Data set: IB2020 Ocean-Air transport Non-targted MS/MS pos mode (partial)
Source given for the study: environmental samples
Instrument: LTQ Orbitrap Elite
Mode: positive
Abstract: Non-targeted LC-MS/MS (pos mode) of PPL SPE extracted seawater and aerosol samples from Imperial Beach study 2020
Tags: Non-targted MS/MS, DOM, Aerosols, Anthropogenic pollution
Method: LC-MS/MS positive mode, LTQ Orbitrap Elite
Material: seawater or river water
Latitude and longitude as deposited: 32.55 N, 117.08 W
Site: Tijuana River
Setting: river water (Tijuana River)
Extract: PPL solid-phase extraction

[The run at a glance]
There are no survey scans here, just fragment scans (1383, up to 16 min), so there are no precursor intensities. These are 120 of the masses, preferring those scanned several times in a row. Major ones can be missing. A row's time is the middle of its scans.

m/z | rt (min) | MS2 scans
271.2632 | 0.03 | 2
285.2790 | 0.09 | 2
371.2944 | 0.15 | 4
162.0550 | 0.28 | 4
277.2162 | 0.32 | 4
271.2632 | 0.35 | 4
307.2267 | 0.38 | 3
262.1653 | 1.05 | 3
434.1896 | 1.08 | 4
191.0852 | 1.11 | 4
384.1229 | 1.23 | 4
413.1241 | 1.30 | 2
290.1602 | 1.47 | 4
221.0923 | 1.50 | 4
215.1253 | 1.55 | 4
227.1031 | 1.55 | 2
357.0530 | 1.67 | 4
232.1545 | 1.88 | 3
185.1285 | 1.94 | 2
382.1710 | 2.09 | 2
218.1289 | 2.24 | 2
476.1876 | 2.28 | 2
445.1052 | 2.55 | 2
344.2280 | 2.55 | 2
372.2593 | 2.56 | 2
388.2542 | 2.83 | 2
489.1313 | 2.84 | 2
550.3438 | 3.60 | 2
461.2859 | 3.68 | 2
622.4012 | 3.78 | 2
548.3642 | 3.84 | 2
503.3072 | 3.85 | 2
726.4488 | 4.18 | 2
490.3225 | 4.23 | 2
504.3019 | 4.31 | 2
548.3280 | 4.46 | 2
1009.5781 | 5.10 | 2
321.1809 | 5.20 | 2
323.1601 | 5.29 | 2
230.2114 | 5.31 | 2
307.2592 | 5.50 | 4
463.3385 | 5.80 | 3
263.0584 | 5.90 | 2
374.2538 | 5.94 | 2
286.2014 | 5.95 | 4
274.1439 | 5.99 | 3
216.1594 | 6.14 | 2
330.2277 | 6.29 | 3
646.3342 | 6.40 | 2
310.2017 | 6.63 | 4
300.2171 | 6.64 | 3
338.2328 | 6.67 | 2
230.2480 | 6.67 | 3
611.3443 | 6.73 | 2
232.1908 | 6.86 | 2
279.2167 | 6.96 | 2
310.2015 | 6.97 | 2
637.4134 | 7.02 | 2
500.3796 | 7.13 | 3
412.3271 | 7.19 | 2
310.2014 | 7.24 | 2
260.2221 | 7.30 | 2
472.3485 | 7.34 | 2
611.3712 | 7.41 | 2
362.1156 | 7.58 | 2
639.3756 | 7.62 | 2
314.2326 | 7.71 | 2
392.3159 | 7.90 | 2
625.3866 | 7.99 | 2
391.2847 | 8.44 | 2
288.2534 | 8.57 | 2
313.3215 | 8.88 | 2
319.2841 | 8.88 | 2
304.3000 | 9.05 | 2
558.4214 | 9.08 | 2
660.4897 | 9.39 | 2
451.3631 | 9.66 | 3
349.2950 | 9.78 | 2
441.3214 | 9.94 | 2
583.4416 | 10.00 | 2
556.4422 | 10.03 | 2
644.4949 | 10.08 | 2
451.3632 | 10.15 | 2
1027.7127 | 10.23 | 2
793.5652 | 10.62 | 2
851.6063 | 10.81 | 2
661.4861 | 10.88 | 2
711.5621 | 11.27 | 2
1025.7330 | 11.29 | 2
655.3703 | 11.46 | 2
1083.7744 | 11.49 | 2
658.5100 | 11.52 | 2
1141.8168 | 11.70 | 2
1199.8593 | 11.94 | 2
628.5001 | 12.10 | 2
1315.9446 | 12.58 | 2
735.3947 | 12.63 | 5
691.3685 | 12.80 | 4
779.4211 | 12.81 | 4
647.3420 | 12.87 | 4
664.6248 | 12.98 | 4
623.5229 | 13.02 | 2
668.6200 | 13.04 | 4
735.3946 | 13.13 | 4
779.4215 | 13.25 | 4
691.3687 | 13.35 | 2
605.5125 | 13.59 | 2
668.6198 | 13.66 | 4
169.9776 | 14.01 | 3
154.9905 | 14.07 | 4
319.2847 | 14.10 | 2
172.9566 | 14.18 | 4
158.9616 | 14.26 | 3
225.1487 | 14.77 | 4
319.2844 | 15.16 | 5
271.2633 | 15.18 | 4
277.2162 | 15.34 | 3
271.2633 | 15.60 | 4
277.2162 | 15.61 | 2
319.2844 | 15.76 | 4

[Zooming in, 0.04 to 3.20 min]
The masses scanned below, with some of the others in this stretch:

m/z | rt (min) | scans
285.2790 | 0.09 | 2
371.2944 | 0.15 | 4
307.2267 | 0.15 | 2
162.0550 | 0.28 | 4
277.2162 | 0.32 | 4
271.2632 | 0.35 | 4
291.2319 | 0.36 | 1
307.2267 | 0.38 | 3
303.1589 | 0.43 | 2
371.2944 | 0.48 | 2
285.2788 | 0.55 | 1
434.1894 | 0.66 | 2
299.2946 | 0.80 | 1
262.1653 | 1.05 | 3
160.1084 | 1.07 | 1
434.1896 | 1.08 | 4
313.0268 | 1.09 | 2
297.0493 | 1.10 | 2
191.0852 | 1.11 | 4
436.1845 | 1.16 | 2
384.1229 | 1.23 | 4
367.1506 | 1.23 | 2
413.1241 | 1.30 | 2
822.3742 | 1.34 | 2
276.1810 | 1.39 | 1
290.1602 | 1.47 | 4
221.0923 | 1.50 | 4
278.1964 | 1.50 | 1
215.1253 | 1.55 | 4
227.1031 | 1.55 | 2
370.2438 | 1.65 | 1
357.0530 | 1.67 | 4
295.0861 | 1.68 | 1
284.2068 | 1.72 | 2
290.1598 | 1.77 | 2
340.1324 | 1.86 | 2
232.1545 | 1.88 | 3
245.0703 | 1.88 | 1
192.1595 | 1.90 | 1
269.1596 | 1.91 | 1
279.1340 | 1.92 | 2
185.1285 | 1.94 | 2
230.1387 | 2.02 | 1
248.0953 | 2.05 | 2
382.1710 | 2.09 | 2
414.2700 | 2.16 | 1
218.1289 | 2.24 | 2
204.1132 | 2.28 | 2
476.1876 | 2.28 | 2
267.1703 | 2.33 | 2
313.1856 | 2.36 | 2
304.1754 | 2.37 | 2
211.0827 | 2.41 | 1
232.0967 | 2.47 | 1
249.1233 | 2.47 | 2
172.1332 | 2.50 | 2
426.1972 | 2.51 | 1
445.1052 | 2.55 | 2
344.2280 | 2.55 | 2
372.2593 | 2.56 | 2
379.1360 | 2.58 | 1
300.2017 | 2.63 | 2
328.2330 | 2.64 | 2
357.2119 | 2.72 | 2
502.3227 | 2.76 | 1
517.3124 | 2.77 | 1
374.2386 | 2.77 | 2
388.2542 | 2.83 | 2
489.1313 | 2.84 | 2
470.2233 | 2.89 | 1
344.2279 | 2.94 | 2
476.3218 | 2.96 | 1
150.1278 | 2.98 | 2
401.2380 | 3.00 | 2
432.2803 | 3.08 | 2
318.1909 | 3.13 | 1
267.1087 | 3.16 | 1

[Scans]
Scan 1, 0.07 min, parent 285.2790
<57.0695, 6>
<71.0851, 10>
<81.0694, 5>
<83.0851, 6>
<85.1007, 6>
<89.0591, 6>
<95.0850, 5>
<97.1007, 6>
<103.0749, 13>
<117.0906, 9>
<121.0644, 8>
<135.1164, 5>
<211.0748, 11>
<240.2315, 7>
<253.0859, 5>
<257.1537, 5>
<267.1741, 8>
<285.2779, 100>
Likely formula C18H36O2 ([M+H]+, ion C18H37O2+). (p = 0.97). Class: Fatty Acyls.
Fragment ions:
- m/z 57.0695 C4H9+
- m/z 71.0851 C5H11+
- m/z 81.0694 C6H9+
- m/z 83.0851 C6H11+
- m/z 85.1007 C6H13+
- m/z 95.0850 C7H11+
- m/z 97.1007 C7H13+
- m/z 103.0749 C5H11O2+
- m/z 117.0906 C6H13O2+
- m/z 135.1164 C10H15+
- m/z 285.2779 precursor

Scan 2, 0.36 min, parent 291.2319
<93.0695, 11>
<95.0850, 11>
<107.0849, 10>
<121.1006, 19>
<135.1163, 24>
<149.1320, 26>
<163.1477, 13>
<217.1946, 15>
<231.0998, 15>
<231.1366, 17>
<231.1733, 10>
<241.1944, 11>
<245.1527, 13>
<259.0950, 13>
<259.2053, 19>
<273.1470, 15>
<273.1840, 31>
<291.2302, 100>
Ion formula C19H31O2+; adduct and structure open. (p = 1.00).
Fragment ions:
- m/z 93.0695 C7H9+
- m/z 95.0850 C7H11+
- m/z 107.0849 C8H11+
- m/z 121.1006 C9H13+
- m/z 135.1163 C10H15+
- m/z 149.1320 C11H17+
- m/z 163.1477 C12H19+
- m/z 217.1946 C16H25+ loss of C3H6O2
- m/z 231.1733 C16H23O+ loss of C3H8O
- m/z 241.1944 C18H25+
- m/z 259.2053 C18H27O+ loss of CH4O
- m/z 291.2302 precursor

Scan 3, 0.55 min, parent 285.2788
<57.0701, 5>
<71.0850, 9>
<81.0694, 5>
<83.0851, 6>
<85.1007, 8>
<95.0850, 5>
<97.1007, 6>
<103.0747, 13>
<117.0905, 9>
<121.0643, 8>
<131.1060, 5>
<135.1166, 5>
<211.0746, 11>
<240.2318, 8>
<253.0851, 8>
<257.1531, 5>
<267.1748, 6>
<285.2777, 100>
Likely formula C18H36O2 ([M+H]+, ion C18H37O2+). (p = 0.96). Class: Fatty Acyls.
Fragment ions:
- m/z 57.0701 C4H9+
- m/z 71.0850 C5H11+
- m/z 81.0694 C6H9+
- m/z 83.0851 C6H11+
- m/z 85.1007 C6H13+
- m/z 95.0850 C7H11+
- m/z 97.1007 C7H13+
- m/z 103.0747 C5H11O2+
- m/z 117.0905 C6H13O2+
- m/z 131.1060 C7H15O2+
- m/z 135.1166 C10H15+
- m/z 285.2777 precursor

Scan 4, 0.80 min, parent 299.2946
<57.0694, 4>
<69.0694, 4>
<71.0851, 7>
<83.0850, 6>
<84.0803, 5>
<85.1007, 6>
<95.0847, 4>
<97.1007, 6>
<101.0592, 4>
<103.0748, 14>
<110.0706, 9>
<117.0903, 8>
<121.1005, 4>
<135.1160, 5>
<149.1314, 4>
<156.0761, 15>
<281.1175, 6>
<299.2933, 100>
Small ions: 117.0903 C6H13O2+, 103.0748 C5H11O2+, 101.0592 C5H9O2+, 97.1007 C7H13+, 95.0847 C7H11+, 85.1007 C6H13+, 84.0803 C5H10N+, 83.0850 C6H11+, 71.0851 C5H11+, 69.0694 C5H9+, 57.0694 C4H9+. Often a marker: 84.0803 (lysine or pipecolate immonium); isomers are possible. Formula: undetermined. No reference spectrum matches.

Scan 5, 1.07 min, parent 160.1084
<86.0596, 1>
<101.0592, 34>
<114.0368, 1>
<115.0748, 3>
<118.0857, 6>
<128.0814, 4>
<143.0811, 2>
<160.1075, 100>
Likely formula C6H13N3O2 ([M+H]+, ion C6H14N3O2+). (p = 0.96). Class: Carboxylic acids and derivatives.
Candidates for C6H13N3O2 [M+H]+, with the chance of each:
- 0.36 Guanidinobutyric acid methyl ester, COC(=O)CCCNC(=N)N
- 0.07 delta-guanidinovaleric acid, N=C(N)NCCCCC(=O)O
- 0.57 not listed
Fragment ions:
- m/z 101.0592 C5H9O2+ loss of CH5N3
- m/z 118.0857 C5H12NO2+ loss of CH2N2
- m/z 128.0814 C5H10N3O+ loss of CH4O
- m/z 143.0811 C6H11N2O2+ loss of NH3
- m/z 160.1075 precursor

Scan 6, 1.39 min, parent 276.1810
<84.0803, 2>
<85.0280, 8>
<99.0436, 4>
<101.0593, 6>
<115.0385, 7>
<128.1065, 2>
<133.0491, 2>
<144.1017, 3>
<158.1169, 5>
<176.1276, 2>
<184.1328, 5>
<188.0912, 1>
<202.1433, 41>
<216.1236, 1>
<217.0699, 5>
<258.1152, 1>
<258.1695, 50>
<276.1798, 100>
Likely formula C13H25NO5 ([M+H]+, ion C13H26NO5+). (p = 0.89).
Fragment ions:
- m/z 85.0280 C4H5O2+
- m/z 99.0436 C5H7O2+
- m/z 101.0593 C5H9O2+
- m/z 115.0385 C5H7O3+
- m/z 128.1065 C7H14NO+
- m/z 144.1017 C7H14NO2+
- m/z 158.1169 C8H16NO2+
- m/z 184.1328 C10H18NO2+ loss of C3H8O3
- m/z 202.1433 C10H20NO3+ loss of C3H6O2
- m/z 258.1695 C13H24NO4+ loss of H2O
- m/z 276.1798 precursor

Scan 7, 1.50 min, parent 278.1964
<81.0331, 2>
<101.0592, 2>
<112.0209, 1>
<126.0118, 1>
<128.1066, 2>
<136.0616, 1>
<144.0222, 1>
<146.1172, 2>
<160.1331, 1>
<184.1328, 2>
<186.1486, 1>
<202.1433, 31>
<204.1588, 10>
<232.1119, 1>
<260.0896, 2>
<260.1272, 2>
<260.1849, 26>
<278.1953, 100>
Likely formula C13H27NO5 ([M+H]+, ion C13H28NO5+). (p = 0.83).
Fragment ions:
- m/z 81.0331 C5H5O+
- m/z 101.0592 C5H9O2+
- m/z 128.1066 C7H14NO+
- m/z 146.1172 C7H16NO2+
- m/z 184.1328 C10H18NO2+
- m/z 186.1486 C10H20NO2+ loss of C3H8O3
- m/z 202.1433 C10H20NO3+ loss of C3H8O2
- m/z 204.1588 C10H22NO3+ loss of C3H6O2
- m/z 260.1849 C13H26NO4+ loss of H2O
- m/z 278.1953 precursor

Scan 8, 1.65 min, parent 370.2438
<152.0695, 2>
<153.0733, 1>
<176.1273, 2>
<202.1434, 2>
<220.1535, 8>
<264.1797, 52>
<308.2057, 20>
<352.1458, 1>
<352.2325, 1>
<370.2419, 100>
Ion formula C16H36NO8+; adduct and structure open. (p = 0.98). Class: Benzene and substituted derivatives.
Fragment ions:
- m/z 220.1535 C10H22NO4+
- m/z 264.1797 C12H26NO5+
- m/z 308.2057 C14H30NO6+ loss of C2H6O2
- m/z 370.2419 precursor

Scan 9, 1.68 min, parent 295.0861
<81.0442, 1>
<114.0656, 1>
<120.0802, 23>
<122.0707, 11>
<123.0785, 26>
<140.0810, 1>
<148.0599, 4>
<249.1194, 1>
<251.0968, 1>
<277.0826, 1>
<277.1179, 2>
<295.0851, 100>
Ion formula probably C12H15N4O3S+. (p = 0.72).
Candidates for C12H14N4O3S [M+H]+, with the chance of each:
- 0.13 Cc1ncc(Cn2c(C)c(CC(=O)O)sc2=O)c(N)n1 (in silico)
- 0.87 not listed
Fragment ions:
- m/z 114.0656 C4H8N3O+
- m/z 120.0802 C8H10N+
- m/z 122.0707 C6H8N3+
- m/z 123.0785 C6H9N3+•
- m/z 295.0851 precursor

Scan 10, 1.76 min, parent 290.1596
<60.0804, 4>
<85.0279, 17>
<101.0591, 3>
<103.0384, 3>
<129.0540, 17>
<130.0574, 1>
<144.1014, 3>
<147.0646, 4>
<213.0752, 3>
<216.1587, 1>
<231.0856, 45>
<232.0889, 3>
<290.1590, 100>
Ion formula C13H24NO6+; adduct and structure open. (p = 1.00).
Fragment ions:
- m/z 60.0804 C3H10N+
- m/z 85.0279 C4H5O2+
- m/z 101.0591 C5H9O2+
- m/z 103.0384 C4H7O3+
- m/z 129.0540 C6H9O3+
- m/z 144.1014 C7H14NO2+
- m/z 147.0646 C6H11O4+
- m/z 213.0752 C10H13O5+
- m/z 231.0856 C10H15O6+ loss of C3H9N
- m/z 290.1590 precursor

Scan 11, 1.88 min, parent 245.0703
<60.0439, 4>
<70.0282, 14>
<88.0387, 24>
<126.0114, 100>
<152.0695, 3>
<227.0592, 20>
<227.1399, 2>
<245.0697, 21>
Tentatively CON=C(C(=O)NCCO)c1csc(N)n1 (C8H12N4O3S, [M+H]+). (p = 0.52).
Candidates for C8H12N4O3S [M+H]+, with the chance of each:
- 0.52 CON=C(C(=O)NCCO)c1csc(N)n1
- 0.48 not listed
Fragment ions:
- m/z 60.0439 C2H6NO+
- m/z 70.0282 C3H4NO+
- m/z 88.0387 C3H6NO2+
- m/z 126.0114 C4H4N3S+
- m/z 227.0592 C8H11N4O2S+ loss of H2O
- m/z 245.0697 precursor

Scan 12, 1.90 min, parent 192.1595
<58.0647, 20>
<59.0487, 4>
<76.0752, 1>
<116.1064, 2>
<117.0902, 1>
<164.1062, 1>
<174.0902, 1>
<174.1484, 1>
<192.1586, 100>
Ion formula C9H22NO3+; adduct and structure open. (p = 1.00).
Fragment ions:
- m/z 58.0647 C3H8N+
- m/z 59.0487 C3H7O+
- m/z 76.0752 C3H10NO+
- m/z 116.1064 C6H14NO+ loss of C3H8O2
- m/z 117.0902 C6H13O2+ loss of C3H9NO
- m/z 174.1484 C9H20NO2+ loss of H2O
- m/z 192.1586 precursor

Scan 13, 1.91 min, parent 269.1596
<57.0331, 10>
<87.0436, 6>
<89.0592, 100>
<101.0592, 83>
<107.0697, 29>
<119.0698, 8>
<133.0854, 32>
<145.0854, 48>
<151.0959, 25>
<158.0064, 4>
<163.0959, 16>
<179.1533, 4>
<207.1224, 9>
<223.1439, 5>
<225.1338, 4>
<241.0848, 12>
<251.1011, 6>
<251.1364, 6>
Likely formula C11H24O7 ([M+H]+, ion C11H25O7+). (p = 0.98). Class: Glycerolipids.
Candidates for C11H24O7 [M+H]+, with the chance of each:
- 0.15 1,3-bis[2-(2-hydroxyethoxy)ethoxy]propan-2-ol, OCCOCCOCC(O)COCCOCCO
- 0.08 OCCOCCOCCOCC(O)COCCO (in silico)
- 0.08 OCCOCCOCCOCCOCC(O)CO
- 0.04 2-[2-[1,3-bis(2-hydroxyethoxy)propan-2-yloxy]ethoxy]ethanol, OCCOCCOC(COCCO)COCCO
- 0.65 not listed
Fragment ions:
- m/z 57.0331 C3H5O+
- m/z 87.0436 C4H7O2+
- m/z 89.0592 C4H9O2+
- m/z 101.0592 C5H9O2+
- m/z 107.0697 C4H11O3+
- m/z 119.0698 C5H11O3+
- m/z 133.0854 C6H13O3+
- m/z 145.0854 C7H13O3+
- m/z 151.0959 C6H15O4+
- m/z 163.0959 C7H15O4+
- m/z 207.1224 C9H19O5+ loss of C2H6O2

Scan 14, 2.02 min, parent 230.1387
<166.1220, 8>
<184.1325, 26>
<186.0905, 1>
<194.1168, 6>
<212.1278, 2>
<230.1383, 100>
Likely formula C11H19NO4 ([M+H]+, ion C11H20NO4+). (p = 0.95). Class: Carboxylic acids and derivatives.
Fragment ions:
- m/z 166.1220 C10H16NO+ loss of CH2O2 + H2O
- m/z 184.1325 C10H18NO2+ loss of CH2O2
- m/z 194.1168 C11H16NO2+ loss of 2 H2O
- m/z 212.1278 C11H18NO3+ loss of H2O
- m/z 230.1383 precursor

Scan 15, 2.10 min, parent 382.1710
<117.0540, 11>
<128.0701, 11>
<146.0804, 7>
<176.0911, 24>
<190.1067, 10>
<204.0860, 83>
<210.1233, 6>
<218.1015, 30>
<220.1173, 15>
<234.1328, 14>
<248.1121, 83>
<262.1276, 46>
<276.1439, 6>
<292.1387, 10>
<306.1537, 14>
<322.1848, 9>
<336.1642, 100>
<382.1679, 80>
Ion formula C15H28NO10+; adduct and structure open. (p = 1.00). Class: Carboxylic acids and derivatives.
Fragment ions:
- m/z 117.0540 C5H9O3+
- m/z 128.0701 C6H10NO2+
- m/z 146.0804 C6H12NO3+
- m/z 176.0911 C7H14NO4+
- m/z 190.1067 C8H16NO4+
- m/z 204.0860 C8H14NO5+
- m/z 218.1015 C9H16NO5+
- m/z 220.1173 C9H18NO5+
- m/z 234.1328 C10H20NO5+
- m/z 248.1121 C10H18NO6+
- m/z 262.1276 C11H20NO6+
- m/z 276.1439 C12H22NO6+
- m/z 292.1387 C12H22NO7+ loss of C3H6O3
- m/z 306.1537 C13H24NO7+ loss of C2H4O3
- m/z 336.1642 C14H26NO8+ loss of CH2O2
- m/z 382.1679 precursor

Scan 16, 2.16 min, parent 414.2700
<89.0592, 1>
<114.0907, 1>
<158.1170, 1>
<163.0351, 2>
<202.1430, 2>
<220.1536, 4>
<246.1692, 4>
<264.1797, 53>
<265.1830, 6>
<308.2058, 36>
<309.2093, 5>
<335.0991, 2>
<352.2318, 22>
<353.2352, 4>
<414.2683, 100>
Likely formula C18H39NO9 ([M+H]+, ion C18H40NO9+). (p = 0.95).
Fragment ions:
- m/z 220.1536 C10H22NO4+
- m/z 264.1797 C12H26NO5+
- m/z 308.2058 C14H30NO6+
- m/z 352.2318 C16H34NO7+ loss of C2H6O2
- m/z 414.2683 precursor

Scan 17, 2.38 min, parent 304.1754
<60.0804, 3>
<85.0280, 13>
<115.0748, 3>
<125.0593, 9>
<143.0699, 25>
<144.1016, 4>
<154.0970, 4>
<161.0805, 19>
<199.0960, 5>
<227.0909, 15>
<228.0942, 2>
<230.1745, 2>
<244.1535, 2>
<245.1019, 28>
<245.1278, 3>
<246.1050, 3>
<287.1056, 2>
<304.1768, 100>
Level 3: CAR 7:1;O2 | C14H25NO6 | [M+H]+.
Fragment ions:
- m/z 60.0804 C3H10N+
- m/z 85.0280 C4H5O2+
- m/z 115.0748 C6H11O2+
- m/z 125.0593 C7H9O2+
- m/z 143.0699 C7H11O3+
- m/z 144.1016 C7H14NO2+
- m/z 161.0805 C7H13O4+
- m/z 199.0960 C10H15O4+
- m/z 227.0909 C11H15O5+
- m/z 230.1745 C12H24NO3+ loss of C2H2O3
- m/z 244.1535 C12H22NO4+ loss of C2H4O2
- m/z 245.1019 C11H17O6+ loss of C3H9N
- m/z 304.1768 precursor

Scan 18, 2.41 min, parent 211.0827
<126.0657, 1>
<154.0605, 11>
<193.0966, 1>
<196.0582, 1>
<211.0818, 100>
Tentatively 1,3,7-trimethyluric acid, Cn1c(=O)c2c(nc(O)n2C)n(C)c1=O (C8H10N4O3, [M+H]+). (p = 0.51). Class: Imidazopyrimidines.
Candidates for C8H10N4O3 [M+H]+, with the chance of each:
- 0.51 1,3,7-trimethyluric acid, Cn1c(=O)c2c(nc(O)n2C)n(C)c1=O
- 0.13 1,7,9-trimethyl-3H-purine-2,6,8-trione, Cn1c(=O)[nH]c2c(c1=O)n(C)c(=O)n2C
- 0.06 1,3,9-trimethyluric acid, Cn1c(=O)c2[nH]c(=O)n(C)c2n(C)c1=O
- 0.03 2-methoxy-1,7-dimethyl-9H-purine-6,8-dione, COc1nc2nc(O)n(C)c2c(=O)n1C (in silico)
- 0.27 not listed
Fragment ions:
- m/z 126.0657 C5H8N3O+ loss of C3H3NO2
- m/z 154.0605 C6H8N3O2+ loss of C2H3NO
- m/z 211.0818 precursor

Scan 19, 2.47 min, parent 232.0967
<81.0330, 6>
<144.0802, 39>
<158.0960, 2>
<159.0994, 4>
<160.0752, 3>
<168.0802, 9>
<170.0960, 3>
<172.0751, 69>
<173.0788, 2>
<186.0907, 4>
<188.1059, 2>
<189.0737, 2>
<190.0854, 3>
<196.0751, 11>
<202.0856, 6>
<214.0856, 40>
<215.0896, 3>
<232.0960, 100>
Ion formula C13H14NO3+; adduct and structure open. (p = 0.99).
Fragment ions:
- m/z 81.0330 C5H5O+
- m/z 144.0802 C10H10N+ loss of C3H4O3
- m/z 160.0752 C10H10NO+ loss of C3H4O2
- m/z 168.0802 C12H10N+ loss of CH2O2 + H2O
- m/z 170.0960 C12H12N+ loss of CH2O3
- m/z 172.0751 C11H10NO+ loss of C2H4O2
- m/z 186.0907 C12H12NO+ loss of CH2O2
- m/z 196.0751 C13H10NO+ loss of 2 H2O
- m/z 202.0856 C12H12NO2+ loss of CH2O
- m/z 214.0856 C13H12NO2+ loss of H2O
- m/z 232.0960 precursor

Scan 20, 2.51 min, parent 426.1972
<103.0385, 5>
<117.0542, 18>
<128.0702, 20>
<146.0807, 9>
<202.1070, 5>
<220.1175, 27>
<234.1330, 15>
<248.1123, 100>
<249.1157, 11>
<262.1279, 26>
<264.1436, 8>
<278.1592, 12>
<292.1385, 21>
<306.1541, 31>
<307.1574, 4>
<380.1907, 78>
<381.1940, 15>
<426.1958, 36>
Ion formula C17H32NO11+; adduct and structure open. (p = 0.93). Class: Carboxylic acids and derivatives.
Fragment ions:
- m/z 103.0385 C4H7O3+
- m/z 117.0542 C5H9O3+
- m/z 128.0702 C6H10NO2+
- m/z 146.0807 C6H12NO3+
- m/z 202.1070 C9H16NO4+
- m/z 220.1175 C9H18NO5+
- m/z 234.1330 C10H20NO5+
- m/z 248.1123 C10H18NO6+
- m/z 262.1279 C11H20NO6+
- m/z 264.1436 C11H22NO6+
- m/z 278.1592 C12H24NO6+
- m/z 292.1385 C12H22NO7+
- m/z 306.1541 C13H24NO7+
- m/z 380.1907 C16H30NO9+ loss of CH2O2
- m/z 426.1958 precursor

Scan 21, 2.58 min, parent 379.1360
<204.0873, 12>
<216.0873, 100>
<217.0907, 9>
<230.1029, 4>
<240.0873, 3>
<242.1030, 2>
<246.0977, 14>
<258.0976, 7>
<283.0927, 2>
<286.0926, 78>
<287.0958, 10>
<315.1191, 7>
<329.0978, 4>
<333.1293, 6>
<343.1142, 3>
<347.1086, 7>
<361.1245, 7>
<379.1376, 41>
Likely formula C15H18N6O6 ([M+H]+, ion C15H19N6O6+). (p = 0.90).
Candidates for C15H18N6O6 [M+H]+, with the chance of each:
- 0.22 COC(=O)NC(C(=O)O)C(O)Cc1c(C)nc2n(C)c3nc[nH]c3c(=O)n12 (in silico)
- 0.78 not listed
Fragment ions:
- m/z 204.0873 C9H10N5O+
- m/z 216.0873 C10H10N5O+
- m/z 230.1029 C11H12N5O+
- m/z 246.0977 C11H12N5O2+
- m/z 258.0976 C12H12N5O2+
- m/z 286.0926 C13H12N5O3+ loss of C2H7NO3
- m/z 315.1191 C14H15N6O3+ loss of CH2O2 + H2O
- m/z 333.1293 C14H17N6O4+ loss of CH2O2
- m/z 347.1086 C14H15N6O5+ loss of CH4O
- m/z 361.1245 C15H17N6O5+ loss of H2O
- m/z 379.1376 precursor

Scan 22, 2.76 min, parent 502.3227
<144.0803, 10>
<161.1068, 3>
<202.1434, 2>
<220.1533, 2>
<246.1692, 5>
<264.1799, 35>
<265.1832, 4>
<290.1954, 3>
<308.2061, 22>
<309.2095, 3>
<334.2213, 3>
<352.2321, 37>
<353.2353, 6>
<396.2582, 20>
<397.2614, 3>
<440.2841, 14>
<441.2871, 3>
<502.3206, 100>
Likely formula C22H47NO11 ([M+H]+, ion C22H48NO11+). (p = 0.96). Class: Benzene and substituted derivatives.
Candidates for C22H47NO11 [M+H]+, with the chance of each:
- 0.16 OCCOCCOCCOCCN(CCOCCOCCO)CCOCCOCCOCCO (in silico)
- 0.04 OCCOCCOCCOCCOCCNCCOCCOCCOCCOCCOCCO
- 0.80 not listed
Fragment ions:
- m/z 144.0803 C10H10N+
- m/z 202.1434 C10H20NO3+
- m/z 220.1533 C10H22NO4+
- m/z 246.1692 C12H24NO4+
- m/z 264.1799 C12H26NO5+
- m/z 308.2061 C14H30NO6+
- m/z 352.2321 C16H34NO7+
- m/z 396.2582 C18H38NO8+
- m/z 440.2841 C20H42NO9+ loss of C2H6O2
- m/z 502.3206 precursor

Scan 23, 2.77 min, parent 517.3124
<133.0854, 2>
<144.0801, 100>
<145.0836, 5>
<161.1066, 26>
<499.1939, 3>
Small ions: 161.1066 C10H13N2+, 144.0801 C10H10N+. Formula: undetermined. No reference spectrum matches.

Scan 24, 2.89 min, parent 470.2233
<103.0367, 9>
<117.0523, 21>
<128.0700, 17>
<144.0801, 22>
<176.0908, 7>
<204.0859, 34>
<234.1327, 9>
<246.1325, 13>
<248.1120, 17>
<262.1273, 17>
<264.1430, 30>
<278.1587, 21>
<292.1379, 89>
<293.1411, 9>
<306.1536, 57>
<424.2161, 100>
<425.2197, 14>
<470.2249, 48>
Ion formula probably C19H36NO12+. (p = 0.57).
Fragment ions:
- m/z 128.0700 C6H10NO2+
- m/z 144.0801 C10H10N+
- m/z 176.0908 C7H14NO4+
- m/z 204.0859 C8H14NO5+
- m/z 234.1327 C10H20NO5+
- m/z 246.1325 C11H20NO5+
- m/z 248.1120 C10H18NO6+
- m/z 262.1273 C11H20NO6+
- m/z 264.1430 C11H22NO6+
- m/z 278.1587 C12H24NO6+
- m/z 292.1379 C12H22NO7+
- m/z 306.1536 C13H24NO7+
- m/z 424.2161 C18H34NO10+ loss of CH2O2
- m/z 470.2249 precursor

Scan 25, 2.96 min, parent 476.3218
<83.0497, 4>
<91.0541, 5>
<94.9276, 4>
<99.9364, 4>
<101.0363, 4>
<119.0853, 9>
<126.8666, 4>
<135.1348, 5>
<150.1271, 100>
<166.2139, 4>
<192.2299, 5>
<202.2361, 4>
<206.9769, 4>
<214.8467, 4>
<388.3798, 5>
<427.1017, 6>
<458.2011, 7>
Small ions: 150.1271 C10H16N+, 119.0853 C9H11+, 91.0541 C7H7+. Ranked ion formulas (unconfirmed): C24H46NO8+, score 0.16. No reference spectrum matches.

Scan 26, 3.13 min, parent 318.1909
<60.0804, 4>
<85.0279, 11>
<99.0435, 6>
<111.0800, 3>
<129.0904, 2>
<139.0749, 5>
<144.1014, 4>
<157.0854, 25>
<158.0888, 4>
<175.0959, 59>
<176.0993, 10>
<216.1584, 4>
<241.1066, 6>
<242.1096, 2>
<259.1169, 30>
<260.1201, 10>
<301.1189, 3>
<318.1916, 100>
Ion formula C15H28NO6+; adduct and structure open. (p = 1.00). Class: Fatty Acyls.
Fragment ions:
- m/z 60.0804 C3H10N+
- m/z 85.0279 C4H5O2+
- m/z 99.0435 C5H7O2+
- m/z 111.0800 C7H11O+
- m/z 139.0749 C8H11O2+
- m/z 144.1014 C7H14NO2+
- m/z 157.0854 C8H13O3+
- m/z 175.0959 C8H15O4+
- m/z 216.1584 C11H22NO3+
- m/z 241.1066 C12H17O5+
- m/z 259.1169 C12H19O6+ loss of C3H9N
- m/z 318.1916 precursor

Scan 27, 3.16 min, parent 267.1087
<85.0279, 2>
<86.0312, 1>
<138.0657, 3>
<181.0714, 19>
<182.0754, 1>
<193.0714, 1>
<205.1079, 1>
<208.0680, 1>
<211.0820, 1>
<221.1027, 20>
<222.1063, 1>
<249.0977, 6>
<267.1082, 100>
Formula C11H14N4O4, ion [M+H]+. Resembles 1-(3-carboxypropyl)-3,7-dimethylxanthine (Cn1cnc2c1c(=O)n(CCCC(=O)O)c(=O)n2C) but not peak for peak; possibly an isomer. Class: Organoheterocyclic compounds / Imidazopyrimidines.
Fragment ions:
- m/z 138.0657 C6H8N3O+
- m/z 181.0714 C7H9N4O2+ loss of C4H6O2
- m/z 193.0714 C8H9N4O2+ loss of C3H6O2
- m/z 205.1079 C10H13N4O+ loss of CH2O3
- m/z 211.0820 C8H11N4O3+ loss of C3H4O
- m/z 221.1027 C10H13N4O2+ loss of CH2O2
- m/z 249.0977 C11H13N4O3+ loss of H2O
- m/z 267.1082 precursor

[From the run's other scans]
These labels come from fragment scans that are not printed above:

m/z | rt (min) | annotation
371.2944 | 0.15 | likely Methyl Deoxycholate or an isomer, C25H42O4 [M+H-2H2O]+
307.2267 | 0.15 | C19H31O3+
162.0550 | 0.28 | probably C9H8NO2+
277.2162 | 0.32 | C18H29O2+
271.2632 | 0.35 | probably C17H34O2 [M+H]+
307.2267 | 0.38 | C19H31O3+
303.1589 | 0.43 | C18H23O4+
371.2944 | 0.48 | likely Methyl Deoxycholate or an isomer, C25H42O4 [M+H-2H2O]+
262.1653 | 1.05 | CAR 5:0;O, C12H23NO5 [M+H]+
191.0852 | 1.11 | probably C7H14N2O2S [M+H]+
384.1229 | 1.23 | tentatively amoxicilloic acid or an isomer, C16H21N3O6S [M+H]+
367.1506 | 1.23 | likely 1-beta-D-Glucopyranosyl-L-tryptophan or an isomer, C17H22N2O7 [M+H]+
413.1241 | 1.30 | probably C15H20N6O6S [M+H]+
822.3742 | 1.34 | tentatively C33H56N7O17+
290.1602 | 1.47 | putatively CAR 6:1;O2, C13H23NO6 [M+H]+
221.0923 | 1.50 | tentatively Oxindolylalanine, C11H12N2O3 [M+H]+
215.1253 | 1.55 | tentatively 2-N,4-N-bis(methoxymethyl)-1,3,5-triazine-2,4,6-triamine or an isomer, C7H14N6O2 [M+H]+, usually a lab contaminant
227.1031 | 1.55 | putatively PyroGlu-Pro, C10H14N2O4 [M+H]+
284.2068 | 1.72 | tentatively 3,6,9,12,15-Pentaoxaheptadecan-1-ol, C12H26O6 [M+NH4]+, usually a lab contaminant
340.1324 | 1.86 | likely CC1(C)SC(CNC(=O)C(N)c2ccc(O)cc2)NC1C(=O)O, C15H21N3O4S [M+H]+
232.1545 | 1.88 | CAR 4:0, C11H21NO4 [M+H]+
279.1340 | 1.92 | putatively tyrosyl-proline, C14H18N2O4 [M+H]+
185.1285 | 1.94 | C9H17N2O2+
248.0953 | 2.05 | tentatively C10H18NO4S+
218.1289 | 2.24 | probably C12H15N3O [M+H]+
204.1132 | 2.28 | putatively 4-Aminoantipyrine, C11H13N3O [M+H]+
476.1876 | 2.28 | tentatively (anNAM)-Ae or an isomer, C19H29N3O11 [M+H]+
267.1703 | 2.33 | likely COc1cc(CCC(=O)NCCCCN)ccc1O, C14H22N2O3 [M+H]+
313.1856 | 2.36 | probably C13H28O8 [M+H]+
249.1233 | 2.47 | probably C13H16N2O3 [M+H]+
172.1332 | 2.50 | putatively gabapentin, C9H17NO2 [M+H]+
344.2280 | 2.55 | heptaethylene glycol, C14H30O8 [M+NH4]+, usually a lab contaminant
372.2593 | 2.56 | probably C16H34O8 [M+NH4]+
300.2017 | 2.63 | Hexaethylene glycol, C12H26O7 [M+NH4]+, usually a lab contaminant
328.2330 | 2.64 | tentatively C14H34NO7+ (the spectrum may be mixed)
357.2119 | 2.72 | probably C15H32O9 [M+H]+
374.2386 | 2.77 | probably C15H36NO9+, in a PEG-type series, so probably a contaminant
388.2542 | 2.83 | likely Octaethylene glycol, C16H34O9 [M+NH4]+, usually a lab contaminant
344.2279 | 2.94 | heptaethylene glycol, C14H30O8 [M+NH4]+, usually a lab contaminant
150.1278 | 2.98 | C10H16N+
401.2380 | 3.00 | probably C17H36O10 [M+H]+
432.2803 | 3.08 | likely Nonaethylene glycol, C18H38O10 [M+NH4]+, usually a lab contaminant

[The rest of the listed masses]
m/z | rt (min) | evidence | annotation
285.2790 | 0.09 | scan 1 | probably C18H36O2 [M+H]+
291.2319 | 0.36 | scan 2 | C19H31O2+
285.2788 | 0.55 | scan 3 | probably C18H36O2 [M+H]+
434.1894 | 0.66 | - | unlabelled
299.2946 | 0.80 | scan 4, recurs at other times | unlabelled (perhaps background, or a peak's tail)
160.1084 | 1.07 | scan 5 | probably C6H13N3O2 [M+H]+
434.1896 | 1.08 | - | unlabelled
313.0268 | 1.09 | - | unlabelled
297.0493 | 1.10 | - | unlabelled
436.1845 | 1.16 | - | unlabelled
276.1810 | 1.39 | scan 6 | probably C13H25NO5 [M+H]+
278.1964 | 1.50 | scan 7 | probably C13H27NO5 [M+H]+
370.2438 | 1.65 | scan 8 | C16H36NO8+
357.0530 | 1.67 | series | likely an ethoxylated polymer, in a series 44.026 Da apart in neutral mass
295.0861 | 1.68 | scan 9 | tentatively C12H15N4O3S+
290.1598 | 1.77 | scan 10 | C13H24NO6+
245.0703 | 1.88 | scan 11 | tentatively CON=C(C(=O)NCCO)c1csc(N)n1, C8H12N4O3S [M+H]+
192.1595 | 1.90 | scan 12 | C9H22NO3+
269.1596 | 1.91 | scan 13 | probably C11H24O7 [M+H]+
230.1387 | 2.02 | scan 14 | probably C11H19NO4 [M+H]+
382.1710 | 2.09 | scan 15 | C15H28NO10+
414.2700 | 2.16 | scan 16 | probably C18H39NO9 [M+H]+
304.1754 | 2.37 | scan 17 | CAR 7:1;O2, C14H25NO6 [M+H]+
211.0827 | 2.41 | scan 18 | tentatively 1,3,7-trimethyluric acid, C8H10N4O3 [M+H]+
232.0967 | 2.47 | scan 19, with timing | probably [M+H-NH3]+ of the molecule that gives 249.1233 (C13H16N2O3)
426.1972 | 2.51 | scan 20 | C17H32NO11+
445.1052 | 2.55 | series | likely an ethoxylated polymer, in a series 44.026 Da apart in neutral mass
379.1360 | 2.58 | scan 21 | probably C15H18N6O6 [M+H]+
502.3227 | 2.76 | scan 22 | probably C22H47NO11 [M+H]+
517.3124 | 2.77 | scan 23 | unlabelled
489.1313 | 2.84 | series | likely an ethoxylated polymer, in a series 44.026 Da apart in neutral mass
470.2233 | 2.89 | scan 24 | tentatively C19H36NO12+
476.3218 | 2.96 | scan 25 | unlabelled
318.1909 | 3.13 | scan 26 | C15H28NO6+
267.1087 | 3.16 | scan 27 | tentatively 1-(3-carboxypropyl)-3,7-dimethylxanthine or an isomer, C11H14N4O4 [M+H]+

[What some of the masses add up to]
- At 2.47 min, 2 masses probably come from one molecule, C13H16N2O3: 249.1233 [M+H]+ and 232.0967 [M+H-NH3]+.